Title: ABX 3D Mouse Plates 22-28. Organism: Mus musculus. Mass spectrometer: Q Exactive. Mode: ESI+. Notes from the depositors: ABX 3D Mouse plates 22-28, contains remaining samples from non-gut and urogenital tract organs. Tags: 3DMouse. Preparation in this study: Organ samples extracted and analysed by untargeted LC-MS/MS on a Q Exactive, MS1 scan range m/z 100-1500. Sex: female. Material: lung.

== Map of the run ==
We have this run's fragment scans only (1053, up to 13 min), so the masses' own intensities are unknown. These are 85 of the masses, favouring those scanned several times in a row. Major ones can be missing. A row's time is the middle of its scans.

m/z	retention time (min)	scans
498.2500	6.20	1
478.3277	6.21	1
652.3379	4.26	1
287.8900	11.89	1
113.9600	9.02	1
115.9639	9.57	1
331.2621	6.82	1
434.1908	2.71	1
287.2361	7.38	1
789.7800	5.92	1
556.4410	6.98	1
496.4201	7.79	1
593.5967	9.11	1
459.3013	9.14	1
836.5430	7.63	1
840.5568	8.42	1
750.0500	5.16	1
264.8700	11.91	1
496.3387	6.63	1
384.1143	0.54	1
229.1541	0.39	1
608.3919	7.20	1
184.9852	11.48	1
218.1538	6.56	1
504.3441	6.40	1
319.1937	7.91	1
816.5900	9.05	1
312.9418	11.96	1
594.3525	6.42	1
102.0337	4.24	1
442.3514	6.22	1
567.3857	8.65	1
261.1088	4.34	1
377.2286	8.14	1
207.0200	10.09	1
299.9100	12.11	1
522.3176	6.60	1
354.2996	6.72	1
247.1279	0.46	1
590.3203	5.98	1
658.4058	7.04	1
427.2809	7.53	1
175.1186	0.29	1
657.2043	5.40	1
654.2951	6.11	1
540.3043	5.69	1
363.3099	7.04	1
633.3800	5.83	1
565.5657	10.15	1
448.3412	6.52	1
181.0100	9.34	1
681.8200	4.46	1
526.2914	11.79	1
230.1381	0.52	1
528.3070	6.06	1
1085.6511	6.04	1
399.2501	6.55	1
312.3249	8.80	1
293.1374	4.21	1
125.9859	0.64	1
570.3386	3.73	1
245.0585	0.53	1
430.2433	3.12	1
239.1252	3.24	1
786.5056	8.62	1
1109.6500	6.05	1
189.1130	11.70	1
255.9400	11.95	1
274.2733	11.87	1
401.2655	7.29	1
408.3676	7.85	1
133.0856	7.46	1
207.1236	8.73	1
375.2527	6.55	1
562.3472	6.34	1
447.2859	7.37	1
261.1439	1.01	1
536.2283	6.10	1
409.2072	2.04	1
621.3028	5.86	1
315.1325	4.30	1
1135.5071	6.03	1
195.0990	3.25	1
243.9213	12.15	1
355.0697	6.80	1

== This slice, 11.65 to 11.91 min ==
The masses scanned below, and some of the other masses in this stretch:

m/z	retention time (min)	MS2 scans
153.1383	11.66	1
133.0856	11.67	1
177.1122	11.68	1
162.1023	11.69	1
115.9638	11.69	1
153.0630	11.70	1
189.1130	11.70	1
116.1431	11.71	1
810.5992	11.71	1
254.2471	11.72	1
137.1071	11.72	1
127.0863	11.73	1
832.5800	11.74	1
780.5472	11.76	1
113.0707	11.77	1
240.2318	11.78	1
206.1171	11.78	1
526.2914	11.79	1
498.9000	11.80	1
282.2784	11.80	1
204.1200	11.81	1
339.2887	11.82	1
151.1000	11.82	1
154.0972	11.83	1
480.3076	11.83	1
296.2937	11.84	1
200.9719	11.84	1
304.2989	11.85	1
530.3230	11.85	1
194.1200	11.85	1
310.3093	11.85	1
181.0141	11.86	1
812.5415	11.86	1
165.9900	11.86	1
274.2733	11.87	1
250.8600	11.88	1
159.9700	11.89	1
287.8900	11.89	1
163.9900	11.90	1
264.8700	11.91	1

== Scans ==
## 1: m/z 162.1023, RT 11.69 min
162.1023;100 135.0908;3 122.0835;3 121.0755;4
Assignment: Ion formula C9H12N3+; adduct and structure open. Estimated probability 0.99.
Fragment ions:
- 162.1023 C9H12N3+ precursor
- 135.0908 C8H11N2+ loss of HCN
- 122.0835 C7H10N2+•
- 121.0755 C7H9N2+ loss of C2H3N

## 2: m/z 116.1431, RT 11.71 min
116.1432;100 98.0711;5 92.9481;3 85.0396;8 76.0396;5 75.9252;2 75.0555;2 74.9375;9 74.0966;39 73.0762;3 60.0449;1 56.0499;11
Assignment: Likely formula C7H17N ([M+H]+, ion C7H18N+). Estimated probability 0.95. Likely class: Organonitrogen compounds.
Fragment ions:
- 116.1432 C7H18N+ precursor
- 74.0966 C4H12N+ loss of C3H6
Possible structures for C7H17N [M+H]+ (probability):
- N-methyl-N-propan-2-ylpropan-2-amine, CC(C)N(C)C(C)C (10%)
- other (90%)

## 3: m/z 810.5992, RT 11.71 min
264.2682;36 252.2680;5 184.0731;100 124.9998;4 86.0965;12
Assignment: Lipid: PC 38:4 (C46H84NO8P, [M+H]+). Only the total of carbons and double bonds is known.
Fragment ions:
- 264.2682 C18H34N+
- 252.2680 C17H34N+
- 184.0731 C5H15NO4P+
- 124.9998 C2H6O4P+
- 86.0965 C5H12N+

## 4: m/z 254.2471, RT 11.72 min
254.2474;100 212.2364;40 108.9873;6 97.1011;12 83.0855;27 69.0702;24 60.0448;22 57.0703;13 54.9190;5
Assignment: Ion formula C16H32NO+; adduct and structure open. Estimated probability 1.00.
Fragment ions:
- 254.2474 C16H32NO+ precursor
- 212.2364 C14H30N+ loss of C2H2O
- 97.1011 C7H13+
- 83.0855 C6H11+
- 69.0702 C5H9+
- 60.0448 C2H6NO+
- 57.0703 C4H9+

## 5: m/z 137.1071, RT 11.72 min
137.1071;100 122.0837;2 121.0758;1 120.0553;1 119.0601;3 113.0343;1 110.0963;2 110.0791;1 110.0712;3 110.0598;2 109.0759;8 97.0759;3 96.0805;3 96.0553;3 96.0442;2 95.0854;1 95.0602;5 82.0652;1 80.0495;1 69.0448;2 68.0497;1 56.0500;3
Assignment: Ion formula C8H13N2+; adduct and structure open. Estimated probability 1.00.
Fragment ions:
- 137.1071 C8H13N2+ precursor
- 122.0837 C7H10N2+•
- 121.0758 C7H9N2+ loss of CH4
- 110.0963 C7H12N+ loss of HCN
- 109.0759 C6H9N2+ loss of C2H4
- 97.0759 C5H9N2+ loss of C3H4
- 96.0805 C6H10N+ loss of C2H3N
- 95.0854 C7H11+ loss of CH2N2
- 95.0602 C5H7N2+ loss of C3H6
- 82.0652 C5H8N+ loss of C3H5N
- 80.0495 C5H6N+ loss of C3H7N
- 69.0448 C3H5N2+ loss of C5H8
- 68.0497 C4H6N+ loss of C4H7N
- 56.0500 C3H6N+ loss of C5H7N

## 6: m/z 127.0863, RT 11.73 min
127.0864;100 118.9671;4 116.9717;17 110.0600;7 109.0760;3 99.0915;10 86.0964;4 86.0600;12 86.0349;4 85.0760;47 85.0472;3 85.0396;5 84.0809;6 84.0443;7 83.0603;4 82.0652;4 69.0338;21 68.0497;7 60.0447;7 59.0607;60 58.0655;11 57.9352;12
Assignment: Ion formula C6H11N2O+; adduct and structure open. Estimated probability 1.00.
Fragment ions:
- 127.0864 C6H11N2O+ precursor
- 110.0600 C6H8NO+ loss of NH3
- 109.0760 C6H9N2+ loss of H2O
- 99.0915 C5H11N2+ loss of CO
- 86.0600 C4H8NO+ loss of C2H3N
- 85.0760 C4H9N2+ loss of C2H2O
- 85.0396 C3H5N2O+ loss of C3H6
- 84.0809 C5H10N+ loss of HNCO
- 84.0443 C4H6NO+ loss of C2H5N
- 83.0603 C4H7N2+ loss of C2H4O
- 82.0652 C5H8N+ loss of CH3NO
- 69.0338 C4H5O+ loss of C2H6N2
- 68.0497 C4H6N+ loss of C2H5NO
- 60.0447 C2H6NO+ loss of C4H5N
- 59.0607 C2H7N2+ loss of C4H4O
- 58.0655 C3H8N+ loss of C3H3NO

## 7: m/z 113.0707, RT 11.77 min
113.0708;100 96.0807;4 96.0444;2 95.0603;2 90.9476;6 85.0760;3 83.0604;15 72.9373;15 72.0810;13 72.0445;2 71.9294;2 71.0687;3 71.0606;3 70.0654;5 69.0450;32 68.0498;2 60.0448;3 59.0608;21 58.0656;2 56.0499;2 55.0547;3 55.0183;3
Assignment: Likely formula C5H8N2O ([M+H]+, ion C5H9N2O+). Estimated probability 0.90.
Fragment ions:
- 113.0708 C5H9N2O+ precursor
- 96.0444 C5H6NO+ loss of NH3
- 95.0603 C5H7N2+ loss of H2O
- 85.0760 C4H9N2+ loss of CO
- 83.0604 C4H7N2+ loss of CH2O
- 72.0445 C3H6NO+ loss of C2H3N
- 71.0606 C3H7N2+ loss of C2H2O
- 70.0654 C4H8N+ loss of HNCO
- 69.0450 C3H5N2+ loss of C2H4O
- 68.0498 C4H6N+ loss of CH3NO
- 60.0448 C2H6NO+ loss of C3H3N
- 59.0608 C2H7N2+ loss of C3H2O
- 58.0656 C3H8N+ loss of C2HNO
- 56.0499 C3H6N+ loss of C2H3NO
- 55.0547 C4H7+ loss of CH2N2O
- 55.0183 C3H3O+ loss of C2H6N2
Possible structures for C5H8N2O [M+H]+ (probability):
- OCCn1ccnc1 (18%)
- other (82%)

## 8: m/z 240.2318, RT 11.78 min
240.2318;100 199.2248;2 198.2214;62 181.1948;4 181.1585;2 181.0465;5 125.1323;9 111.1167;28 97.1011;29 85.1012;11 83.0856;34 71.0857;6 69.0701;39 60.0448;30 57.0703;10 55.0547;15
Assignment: Ion formula C15H30NO+; adduct and structure open. Estimated probability 1.00.
Fragment ions:
- 240.2318 C15H30NO+ precursor
- 198.2214 C13H28N+ loss of C2H2O
- 181.1948 C13H25+ loss of C2H5NO
- 125.1323 C9H17+
- 111.1167 C8H15+
- 97.1011 C7H13+
- 85.1012 C6H13+
- 83.0856 C6H11+
- 71.0857 C5H11+
- 69.0701 C5H9+
- 60.0448 C2H6NO+
- 57.0703 C4H9+
- 55.0547 C4H7+

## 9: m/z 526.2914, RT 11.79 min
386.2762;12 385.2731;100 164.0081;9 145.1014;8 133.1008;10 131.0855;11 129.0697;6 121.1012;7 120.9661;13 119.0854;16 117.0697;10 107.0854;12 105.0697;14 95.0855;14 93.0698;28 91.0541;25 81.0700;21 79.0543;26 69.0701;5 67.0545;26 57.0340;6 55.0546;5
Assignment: [M+H]+ of LPE 22:6, C27H44NO7P (rule-based lipid annotation).
Fragment ions:
- 385.2731 C25H37O3+
- 145.1014 C11H13+
- 133.1008 C10H13+
- 131.0855 C10H11+
- 129.0697 C10H9+
- 121.1012 C9H13+
- 119.0854 C9H11+
- 117.0697 C9H9+
- 107.0854 C8H11+
- 105.0697 C8H9+
- 95.0855 C7H11+
- 93.0698 C7H9+
- 91.0541 C7H7+
- 81.0700 C6H9+
- 79.0543 C6H7+
- 69.0701 C5H9+
- 67.0545 C5H7+
- 57.0340 C3H5O+
- 55.0546 C4H7+

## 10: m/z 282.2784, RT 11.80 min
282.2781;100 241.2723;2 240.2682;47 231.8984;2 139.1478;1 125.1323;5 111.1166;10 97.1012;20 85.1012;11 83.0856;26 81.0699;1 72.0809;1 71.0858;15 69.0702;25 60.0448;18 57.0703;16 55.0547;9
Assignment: Ion formula C18H36NO+; adduct and structure open. Estimated probability 1.00.
Fragment ions:
- 282.2781 C18H36NO+ precursor
- 240.2682 C16H34N+ loss of C2H2O
- 125.1323 C9H17+
- 111.1166 C8H15+
- 97.1012 C7H13+
- 85.1012 C6H13+
- 83.0856 C6H11+
- 71.0858 C5H11+
- 69.0702 C5H9+
- 60.0448 C2H6NO+
- 57.0703 C4H9+
- 55.0547 C4H7+
Possible structures (probability):
- N-[(E)-hexadec-2-enyl]acetamide, CCCCCCCCCCCCCC=CCNC(C)=O as [M+H]+ (44%)
- N-[(2S,3R)-3-hydroxyhexadecan-2-yl]acetamide, CCCCCCCCCCCCCC(O)C(C)NC(C)=O as [M+H-H2O]+ (8%)
- other (48%)

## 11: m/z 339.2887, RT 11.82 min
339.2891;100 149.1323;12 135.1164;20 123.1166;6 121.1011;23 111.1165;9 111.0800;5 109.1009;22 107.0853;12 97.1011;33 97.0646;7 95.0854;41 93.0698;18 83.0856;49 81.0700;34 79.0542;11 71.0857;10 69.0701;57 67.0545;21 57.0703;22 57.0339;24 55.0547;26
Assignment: Ion formula C21H39O3+; adduct and structure open. Estimated probability 1.00. Likely class: Glycerolipids.
Fragment ions:
- 339.2891 C21H39O3+ precursor
- 149.1323 C11H17+
- 135.1164 C10H15+
- 123.1166 C9H15+
- 121.1011 C9H13+
- 111.1165 C8H15+
- 111.0800 C7H11O+
- 109.1009 C8H13+
- 107.0853 C8H11+
- 97.1011 C7H13+
- 97.0646 C6H9O+
- 95.0854 C7H11+
- 93.0698 C7H9+
- 83.0856 C6H11+
- 81.0700 C6H9+
- 79.0542 C6H7+
- 71.0857 C5H11+
- 69.0701 C5H9+
- 67.0545 C5H7+
- 57.0703 C4H9+
- 57.0339 C3H5O+
- 55.0547 C4H7+

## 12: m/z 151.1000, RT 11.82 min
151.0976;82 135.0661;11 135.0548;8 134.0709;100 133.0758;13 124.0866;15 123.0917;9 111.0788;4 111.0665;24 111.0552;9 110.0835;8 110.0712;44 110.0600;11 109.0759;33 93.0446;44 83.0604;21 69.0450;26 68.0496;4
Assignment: Ion formula C7H11N4+; adduct and structure open. Estimated probability 0.92.
Fragment ions:
- 151.0976 C7H11N4+ precursor
- 135.0661 C6H7N4+ loss of CH4
- 134.0709 C7H8N3+ loss of NH3
- 124.0866 C6H10N3+ loss of HCN
- 111.0665 C4H7N4+ loss of C3H4
- 110.0712 C5H8N3+ loss of C2H3N
- 109.0759 C6H9N2+ loss of CH2N2
- 93.0446 C5H5N2+ loss of C2H6N2
- 83.0604 C4H7N2+ loss of C3H4N2
- 69.0450 C3H5N2+ loss of C4H6N2

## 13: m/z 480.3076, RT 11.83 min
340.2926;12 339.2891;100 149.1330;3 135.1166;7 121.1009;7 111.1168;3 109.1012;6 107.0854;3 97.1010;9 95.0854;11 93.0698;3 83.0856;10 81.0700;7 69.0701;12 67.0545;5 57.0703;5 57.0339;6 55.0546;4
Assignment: LPE 18:1, C23H46NO7P, [M+H]+; lysophosphatidylethanolamine by its class-specific fragments. The chain is known only by its carbons and double bonds.
Fragment ions:
- 339.2891 C21H39O3+
- 135.1166 C10H15+
- 121.1009 C9H13+
- 109.1012 C8H13+
- 97.1010 C7H13+
- 95.0854 C7H11+
- 83.0856 C6H11+
- 81.0700 C6H9+
- 69.0701 C5H9+
- 67.0545 C5H7+
- 57.0703 C4H9+
- 57.0339 C3H5O+
- 55.0546 C4H7+

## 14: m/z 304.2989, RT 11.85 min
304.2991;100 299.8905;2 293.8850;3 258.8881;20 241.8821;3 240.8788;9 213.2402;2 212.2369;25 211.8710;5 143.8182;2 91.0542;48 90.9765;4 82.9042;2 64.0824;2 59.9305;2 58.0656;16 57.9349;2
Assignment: [M]+ of C21H38N: Benzododecinium, CCCCCCCCCCCC[N+](C)(C)Cc1ccccc1, or an isomer much like it. Estimated probability 0.97. Likely class: Benzene and substituted derivatives.
Fragment ions:
- 304.2991 C21H38N+ precursor
- 212.2369 C14H30N+ loss of C7H8
- 91.0542 C7H7+
- 58.0656 C3H8N+

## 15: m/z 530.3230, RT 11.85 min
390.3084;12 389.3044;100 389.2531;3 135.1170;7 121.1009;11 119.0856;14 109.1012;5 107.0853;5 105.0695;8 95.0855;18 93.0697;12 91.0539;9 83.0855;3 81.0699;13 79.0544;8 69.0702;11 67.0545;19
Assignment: [M+H]+ of LPE 22:4, C27H48NO7P (rule-based lipid annotation). The chain is known only by its carbons and double bonds.
Fragment ions:
- 389.3044 C25H41O3+
- 135.1170 C10H15+
- 121.1009 C9H13+
- 119.0856 C9H11+
- 109.1012 C8H13+
- 107.0853 C8H11+
- 105.0695 C8H9+
- 95.0855 C7H11+
- 93.0697 C7H9+
- 91.0539 C7H7+
- 81.0699 C6H9+
- 79.0544 C6H7+
- 69.0702 C5H9+
- 67.0545 C5H7+

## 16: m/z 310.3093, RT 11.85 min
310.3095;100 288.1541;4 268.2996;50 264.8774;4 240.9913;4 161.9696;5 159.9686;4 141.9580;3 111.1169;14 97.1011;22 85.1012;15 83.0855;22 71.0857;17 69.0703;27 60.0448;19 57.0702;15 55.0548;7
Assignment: Ion formula C20H40NO+; adduct and structure open. Estimated probability 1.00.
Fragment ions:
- 310.3095 C20H40NO+ precursor
- 268.2996 C18H38N+ loss of C2H2O
- 111.1169 C8H15+
- 97.1011 C7H13+
- 85.1012 C6H13+
- 83.0855 C6H11+
- 71.0857 C5H11+
- 69.0703 C5H9+
- 60.0448 C2H6NO+
- 57.0702 C4H9+
- 55.0548 C4H7+

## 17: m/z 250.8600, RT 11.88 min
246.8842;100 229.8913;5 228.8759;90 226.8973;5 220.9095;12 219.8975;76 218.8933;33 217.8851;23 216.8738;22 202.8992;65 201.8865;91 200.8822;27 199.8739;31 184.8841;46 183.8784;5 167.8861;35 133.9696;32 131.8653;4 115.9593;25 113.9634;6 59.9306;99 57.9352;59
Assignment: Likely inorganic or metal-containing ion. Estimated probability 0.65.

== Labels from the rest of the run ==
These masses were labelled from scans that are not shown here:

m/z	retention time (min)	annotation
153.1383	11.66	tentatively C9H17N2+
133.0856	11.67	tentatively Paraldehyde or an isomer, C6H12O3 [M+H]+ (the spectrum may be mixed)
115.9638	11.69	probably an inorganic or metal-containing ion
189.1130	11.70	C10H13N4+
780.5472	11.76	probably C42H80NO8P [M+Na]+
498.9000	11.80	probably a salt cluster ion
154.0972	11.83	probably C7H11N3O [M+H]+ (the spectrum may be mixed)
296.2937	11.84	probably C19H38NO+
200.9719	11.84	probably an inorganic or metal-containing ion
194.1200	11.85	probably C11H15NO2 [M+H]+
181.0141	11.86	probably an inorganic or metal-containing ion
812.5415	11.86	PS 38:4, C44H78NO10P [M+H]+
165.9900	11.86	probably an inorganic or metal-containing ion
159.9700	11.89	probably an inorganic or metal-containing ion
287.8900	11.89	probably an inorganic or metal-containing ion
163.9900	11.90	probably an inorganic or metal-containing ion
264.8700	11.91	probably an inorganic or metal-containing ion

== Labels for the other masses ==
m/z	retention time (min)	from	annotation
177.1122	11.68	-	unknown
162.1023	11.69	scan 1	C9H12N3+
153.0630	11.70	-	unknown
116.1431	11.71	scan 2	probably C7H17N [M+H]+
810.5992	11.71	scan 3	PC 38:4, C46H84NO8P [M+H]+
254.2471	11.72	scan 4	C16H32NO+
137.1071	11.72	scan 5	C8H13N2+
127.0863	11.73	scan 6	C6H11N2O+
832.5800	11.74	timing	probably [M+Na]+ of the molecule that gives 810.5992 (PC 38:4)
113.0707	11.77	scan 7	probably C5H8N2O [M+H]+
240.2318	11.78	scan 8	C15H30NO+
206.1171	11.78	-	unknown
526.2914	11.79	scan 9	LPE 22:6, C27H44NO7P [M+H]+
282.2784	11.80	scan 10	C18H36NO+
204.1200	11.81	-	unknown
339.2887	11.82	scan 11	C21H39O3+
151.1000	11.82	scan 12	C7H11N4+
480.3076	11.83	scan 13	LPE 18:1, C23H46NO7P [M+H]+
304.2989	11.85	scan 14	Benzododecinium or an isomer, C21H38N [M]+, usually a lab contaminant
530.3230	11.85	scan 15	LPE 22:4, C27H48NO7P [M+H]+
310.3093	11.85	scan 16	C20H40NO+
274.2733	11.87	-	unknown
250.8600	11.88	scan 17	probably an inorganic or metal-containing ion

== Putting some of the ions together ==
- At 11.71 min, 2 masses probably come from one molecule, PC 38:4 (C46H84NO8P): 810.5992 [M+H]+ and 832.5800 [M+Na]+.